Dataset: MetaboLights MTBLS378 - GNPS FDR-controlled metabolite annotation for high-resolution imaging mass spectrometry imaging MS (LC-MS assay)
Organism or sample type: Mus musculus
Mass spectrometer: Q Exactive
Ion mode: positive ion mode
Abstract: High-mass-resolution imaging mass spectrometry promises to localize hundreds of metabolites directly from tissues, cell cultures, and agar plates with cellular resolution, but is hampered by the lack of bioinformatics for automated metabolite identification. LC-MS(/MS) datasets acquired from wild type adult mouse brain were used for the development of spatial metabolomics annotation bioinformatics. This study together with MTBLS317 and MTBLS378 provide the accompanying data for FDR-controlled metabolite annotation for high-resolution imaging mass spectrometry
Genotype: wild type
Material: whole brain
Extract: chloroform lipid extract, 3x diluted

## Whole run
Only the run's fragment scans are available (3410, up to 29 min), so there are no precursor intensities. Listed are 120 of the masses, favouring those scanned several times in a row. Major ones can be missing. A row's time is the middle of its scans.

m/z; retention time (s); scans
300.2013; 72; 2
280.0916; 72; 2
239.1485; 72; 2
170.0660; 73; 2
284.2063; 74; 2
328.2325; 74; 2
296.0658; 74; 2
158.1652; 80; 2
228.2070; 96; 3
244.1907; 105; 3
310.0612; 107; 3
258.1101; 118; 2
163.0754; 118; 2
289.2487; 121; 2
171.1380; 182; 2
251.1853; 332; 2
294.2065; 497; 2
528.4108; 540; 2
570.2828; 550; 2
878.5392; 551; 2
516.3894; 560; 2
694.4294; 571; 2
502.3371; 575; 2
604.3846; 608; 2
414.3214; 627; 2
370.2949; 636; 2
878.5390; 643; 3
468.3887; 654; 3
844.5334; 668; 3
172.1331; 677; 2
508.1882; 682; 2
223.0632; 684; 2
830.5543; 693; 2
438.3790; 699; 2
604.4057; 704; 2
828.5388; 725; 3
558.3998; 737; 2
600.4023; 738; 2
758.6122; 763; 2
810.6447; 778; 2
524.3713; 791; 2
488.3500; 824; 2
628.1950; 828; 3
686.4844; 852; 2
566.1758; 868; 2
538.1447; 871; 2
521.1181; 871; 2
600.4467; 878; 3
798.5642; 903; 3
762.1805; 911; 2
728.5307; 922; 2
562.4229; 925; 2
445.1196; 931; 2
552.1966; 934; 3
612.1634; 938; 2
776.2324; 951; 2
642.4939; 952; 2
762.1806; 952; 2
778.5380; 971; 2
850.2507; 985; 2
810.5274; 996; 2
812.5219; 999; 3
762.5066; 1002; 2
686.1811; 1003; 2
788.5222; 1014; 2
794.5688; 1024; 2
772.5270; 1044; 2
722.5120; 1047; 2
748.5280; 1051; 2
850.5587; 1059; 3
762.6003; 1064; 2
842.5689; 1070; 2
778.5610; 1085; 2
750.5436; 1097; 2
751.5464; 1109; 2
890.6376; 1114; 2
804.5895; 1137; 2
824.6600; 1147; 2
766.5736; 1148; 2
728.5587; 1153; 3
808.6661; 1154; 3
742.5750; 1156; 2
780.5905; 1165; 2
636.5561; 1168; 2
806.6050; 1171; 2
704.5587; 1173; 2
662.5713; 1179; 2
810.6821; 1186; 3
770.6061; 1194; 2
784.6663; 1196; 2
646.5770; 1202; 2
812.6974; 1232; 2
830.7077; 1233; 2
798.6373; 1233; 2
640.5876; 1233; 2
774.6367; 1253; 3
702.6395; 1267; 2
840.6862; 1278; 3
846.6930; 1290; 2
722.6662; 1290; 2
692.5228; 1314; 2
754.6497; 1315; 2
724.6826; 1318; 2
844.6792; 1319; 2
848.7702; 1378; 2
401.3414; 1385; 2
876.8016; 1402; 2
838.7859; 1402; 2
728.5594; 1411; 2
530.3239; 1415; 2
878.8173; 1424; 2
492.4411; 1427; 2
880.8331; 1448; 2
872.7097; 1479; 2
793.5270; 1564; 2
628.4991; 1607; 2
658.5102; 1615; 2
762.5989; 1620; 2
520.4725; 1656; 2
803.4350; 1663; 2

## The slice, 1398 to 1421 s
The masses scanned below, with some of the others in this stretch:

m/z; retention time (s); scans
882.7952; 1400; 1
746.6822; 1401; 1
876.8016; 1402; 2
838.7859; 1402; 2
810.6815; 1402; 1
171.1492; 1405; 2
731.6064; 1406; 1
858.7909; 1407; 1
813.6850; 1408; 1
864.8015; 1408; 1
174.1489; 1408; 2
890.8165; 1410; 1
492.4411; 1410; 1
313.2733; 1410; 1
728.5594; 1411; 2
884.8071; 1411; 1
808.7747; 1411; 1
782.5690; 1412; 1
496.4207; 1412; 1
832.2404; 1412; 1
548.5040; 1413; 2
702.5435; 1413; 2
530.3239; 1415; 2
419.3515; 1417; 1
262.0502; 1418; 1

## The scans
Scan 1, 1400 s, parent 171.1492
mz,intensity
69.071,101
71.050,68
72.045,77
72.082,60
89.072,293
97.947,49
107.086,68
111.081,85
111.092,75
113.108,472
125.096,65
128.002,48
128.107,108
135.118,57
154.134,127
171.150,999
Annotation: Likely formula C9H18N2O ([M+H]+, ion C9H19N2O+).
Annotated peaks: 69.071 C5H9+ (C4H10N2O lost) | 71.050 C4H7O+ (C5H12N2 lost) | 72.045 C3H6NO+ (C6H13N lost) | 72.082 C4H10N+ (C5H9NO lost) | 89.072 C3H9N2O+ (C6H10 lost) | 107.086 C8H11+ | 111.081 C7H11O+ (C2H8N2 lost) | 111.092 C6H11N2+ (C3H8O lost) | 113.108 C6H13N2+ (C3H6O lost) | 125.096 C8H13O+ (CH6N2 lost) | 128.107 C7H14NO+ (C2H5N lost) | 171.150 C9H19N2O+ precursor

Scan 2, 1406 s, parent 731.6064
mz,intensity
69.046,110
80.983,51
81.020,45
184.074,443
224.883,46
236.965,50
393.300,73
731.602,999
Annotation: Level 3: SM 36:1;O2 | C41H83N2O6P | [M+H]+.
Annotated peaks: 69.046 C3H5N2+ | 184.074 C5H15NO4P+ | 731.602 C41H84N2O6P+ precursor

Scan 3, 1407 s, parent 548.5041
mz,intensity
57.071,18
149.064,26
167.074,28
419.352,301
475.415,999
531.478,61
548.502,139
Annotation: Ion formula C35H66NO3+; adduct and structure open. Class: Fatty Acyls.
Annotated peaks: 419.352 C27H47O3+ (C8H19N lost) | 475.415 C31H55O3+ (C4H11N lost) | 531.478 C35H63O3+ (NH3 lost) | 548.502 C35H66NO3+ precursor

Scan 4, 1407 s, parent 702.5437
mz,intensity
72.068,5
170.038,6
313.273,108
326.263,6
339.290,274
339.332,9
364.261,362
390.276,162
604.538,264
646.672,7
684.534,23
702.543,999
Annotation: Ion formula C39H77NO7P+; adduct and structure open. Class: Glycerophospholipids.
Annotated peaks: 313.273 C19H37O3+ | 339.290 C21H39O3+ | 390.276 C20H41NO4P+ | 684.534 C39H75NO6P+ (H2O lost) | 702.543 C39H77NO7P+ precursor

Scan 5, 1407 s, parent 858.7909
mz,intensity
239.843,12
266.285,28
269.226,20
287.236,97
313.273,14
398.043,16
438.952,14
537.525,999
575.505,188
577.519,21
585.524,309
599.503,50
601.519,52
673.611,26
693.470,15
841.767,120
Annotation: Ion formula probably C55H104NO5+.
Annotated peaks: 287.236 C20H31O+ | 537.525 C35H69O3+ | 575.505 C37H67O4+ | 585.524 C39H69O3+ | 601.519 C39H69O4+ | 841.767 C55H101O5+ (NH3 lost)

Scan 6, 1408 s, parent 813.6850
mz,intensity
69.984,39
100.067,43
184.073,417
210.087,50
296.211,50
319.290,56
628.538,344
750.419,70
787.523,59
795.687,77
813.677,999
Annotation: SM 42:2;O2, C47H93N2O6P, [M+H]+; sphingomyelin by its class-specific fragments. Sum composition; the individual chains are not resolved.
Annotated peaks: 184.073 C5H15NO4P+ | 210.087 C7H17NO4P+ | 813.677 C47H94N2O6P+ precursor

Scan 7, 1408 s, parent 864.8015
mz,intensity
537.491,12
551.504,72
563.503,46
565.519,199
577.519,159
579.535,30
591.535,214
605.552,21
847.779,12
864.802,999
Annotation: triacylglycerol; TG 51:1; C54H102O6; [M+NH4]+. Only the total of carbons and double bonds is known.
Annotated peaks: 537.491 C34H65O4+ | 551.504 C35H67O4+ | 563.503 C36H67O4+ | 565.519 C36H69O4+ | 577.519 C37H69O4+ | 579.535 C37H71O4+ | 591.535 C38H71O4+ | 605.552 C39H73O4+ | 847.779 C54H103O6+ (NH3 lost) | 864.802 C54H106NO6+ precursor

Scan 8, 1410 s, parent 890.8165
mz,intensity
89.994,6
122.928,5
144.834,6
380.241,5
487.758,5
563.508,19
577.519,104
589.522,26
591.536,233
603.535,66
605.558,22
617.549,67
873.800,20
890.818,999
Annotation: Lipid: TG 53:2 (C56H104O6, [M+NH4]+). Sum composition; the individual chains are not resolved.
Annotated peaks: 563.508 C36H67O4+ | 577.519 C37H69O4+ | 589.522 C38H69O4+ | 591.536 C38H71O4+ | 603.535 C39H71O4+ | 617.549 C40H73O4+ | 873.800 C56H105O6+ (NH3 lost) | 890.818 C56H108NO6+ precursor

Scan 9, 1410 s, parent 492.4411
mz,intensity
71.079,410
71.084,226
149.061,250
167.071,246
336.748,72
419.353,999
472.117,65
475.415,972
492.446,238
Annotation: Likely formula C31H54O3 ([M+NH4]+, ion C31H58NO3+).
Annotated peaks: 149.061 C9H9O2+ | 167.071 C9H11O3+ | 419.353 C27H47O3+ (C4H11N lost) | 475.415 C31H55O3+ (NH3 lost) | 492.446 C31H58NO3+ precursor

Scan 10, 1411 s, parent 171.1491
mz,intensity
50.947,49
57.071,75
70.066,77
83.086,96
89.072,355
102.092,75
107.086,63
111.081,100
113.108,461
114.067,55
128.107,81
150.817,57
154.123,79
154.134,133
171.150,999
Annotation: Likely formula C9H18N2O ([M+H]+, ion C9H19N2O+).
Annotated peaks: 57.071 C4H9+ (C5H10N2O lost) | 70.066 C4H8N+ (C5H11NO lost) | 83.086 C6H11+ (C3H8N2O lost) | 89.072 C3H9N2O+ (C6H10 lost) | 102.092 C5H12NO+ (C4H7N lost) | 107.086 C8H11+ | 111.081 C7H11O+ (C2H8N2 lost) | 113.108 C6H13N2+ (C3H6O lost) | 128.107 C7H14NO+ (C2H5N lost) | 154.123 C9H16NO+ (NH3 lost) | 171.150 C9H19N2O+ precursor

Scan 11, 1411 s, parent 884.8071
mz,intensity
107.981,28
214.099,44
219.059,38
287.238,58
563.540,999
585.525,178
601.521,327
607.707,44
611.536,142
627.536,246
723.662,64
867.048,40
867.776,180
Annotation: Ion formula probably C57H106NO5+.
Annotated peaks: 287.238 C20H31O+ | 563.540 C37H71O3+ | 585.525 C39H69O3+ | 601.521 C39H69O4+ | 611.536 C41H71O3+ | 627.536 C41H71O4+ | 723.662 C49H87O3+ (C8H19NO2 lost) | 867.776 C57H103O5+ (NH3 lost)

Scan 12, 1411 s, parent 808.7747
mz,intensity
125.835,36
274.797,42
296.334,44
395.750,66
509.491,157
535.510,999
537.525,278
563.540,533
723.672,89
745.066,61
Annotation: Likely formula C51H98O5 ([M+NH4]+, ion C51H102NO5+). Class: Glycerolipids.
Annotated peaks: 296.334 C20H42N+ | 509.491 C33H65O3+ | 535.510 C35H67O3+ | 537.525 C35H69O3+ | 563.540 C37H71O3+

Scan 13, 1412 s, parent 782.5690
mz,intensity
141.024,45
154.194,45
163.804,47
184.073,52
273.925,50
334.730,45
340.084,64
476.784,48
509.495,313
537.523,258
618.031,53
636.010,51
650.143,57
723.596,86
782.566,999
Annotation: Likely formula C44H80NO8P ([M+H]+, ion C44H81NO8P+).
Annotated peaks: 184.073 C5H15NO4P+ | 509.495 C33H65O3+ | 537.523 C35H69O3+ | 782.566 C44H81NO8P+ precursor

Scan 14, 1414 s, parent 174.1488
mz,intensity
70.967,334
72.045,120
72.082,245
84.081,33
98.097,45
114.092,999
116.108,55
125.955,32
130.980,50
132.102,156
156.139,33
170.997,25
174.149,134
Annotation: Likely formula C9H19NO2 ([M+H]+, ion C9H20NO2+).
Annotated peaks: 72.045 C3H6NO+ (C6H14O lost) | 72.082 C4H10N+ (C5H10O2 lost) | 98.097 C6H12N+ (C3H8O2 lost) | 114.092 C6H12NO+ (C3H8O lost) | 116.108 C6H14NO+ (C3H6O lost) | 132.102 C6H14NO2+ (C3H6 lost) | 174.149 C9H20NO2+ precursor
Chance of each structure for C9H19NO2 [M+H]+: CC(=O)CC(C)NC(C)(C)CO (in silico): 0.14 | something else: 0.86

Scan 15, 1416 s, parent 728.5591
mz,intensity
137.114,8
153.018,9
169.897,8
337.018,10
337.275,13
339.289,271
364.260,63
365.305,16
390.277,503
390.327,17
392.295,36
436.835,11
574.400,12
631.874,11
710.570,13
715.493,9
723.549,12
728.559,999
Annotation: Ion formula C41H79NO7P+; adduct and structure open. Class: Glycerophospholipids.
Annotated peaks: 339.289 C21H39O3+ | 364.260 C18H39NO4P+ | 728.559 C41H79NO7P+ precursor

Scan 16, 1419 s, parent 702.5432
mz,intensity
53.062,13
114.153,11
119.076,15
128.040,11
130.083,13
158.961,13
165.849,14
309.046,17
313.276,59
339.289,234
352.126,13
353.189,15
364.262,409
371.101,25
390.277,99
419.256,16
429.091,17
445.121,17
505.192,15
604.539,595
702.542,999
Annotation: Likely formula C39H76NO7P ([M+H]+, ion C39H77NO7P+). Class: Glycerophospholipids.
Annotated peaks: 339.289 C21H39O3+ | 390.277 C20H41NO4P+ | 604.539 C35H75NO4P+ (C4H2O3 lost) | 702.542 C39H77NO7P+ precursor

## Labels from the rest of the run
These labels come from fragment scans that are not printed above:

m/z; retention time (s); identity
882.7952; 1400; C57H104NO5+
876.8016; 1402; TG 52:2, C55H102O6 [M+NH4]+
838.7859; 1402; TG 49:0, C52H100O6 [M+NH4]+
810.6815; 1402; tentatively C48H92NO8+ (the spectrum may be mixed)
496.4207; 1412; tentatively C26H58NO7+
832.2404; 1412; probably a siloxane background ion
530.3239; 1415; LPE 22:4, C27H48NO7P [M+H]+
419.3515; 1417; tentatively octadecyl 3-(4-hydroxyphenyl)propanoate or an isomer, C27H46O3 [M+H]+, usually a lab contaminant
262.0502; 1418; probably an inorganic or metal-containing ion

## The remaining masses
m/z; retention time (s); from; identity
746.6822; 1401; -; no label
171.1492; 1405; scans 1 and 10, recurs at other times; probably C9H18N2O [M+H]+ (perhaps background, or a peak's tail)
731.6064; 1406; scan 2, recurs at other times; SM 36:1;O2, C41H83N2O6P [M+H]+ (perhaps background, or a peak's tail)
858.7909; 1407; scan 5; tentatively C55H104NO5+
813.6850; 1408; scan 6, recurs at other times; SM 42:2;O2, C47H93N2O6P [M+H]+ (perhaps background, or a peak's tail)
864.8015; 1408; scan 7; TG 51:1, C54H102O6 [M+NH4]+
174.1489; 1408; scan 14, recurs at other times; probably C9H19NO2 [M+H]+ (perhaps background, or a peak's tail)
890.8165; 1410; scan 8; TG 53:2, C56H104O6 [M+NH4]+
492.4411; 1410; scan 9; probably C31H54O3 [M+NH4]+
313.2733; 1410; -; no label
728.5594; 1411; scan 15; C41H79NO7P+
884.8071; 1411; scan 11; tentatively C57H106NO5+
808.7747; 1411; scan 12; probably C51H98O5 [M+NH4]+
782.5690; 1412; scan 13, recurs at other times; probably C44H80NO8P [M+H]+ (perhaps background, or a peak's tail)
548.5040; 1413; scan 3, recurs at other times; C35H66NO3+ (perhaps background, or a peak's tail)
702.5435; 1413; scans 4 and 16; probably C39H76NO7P [M+H]+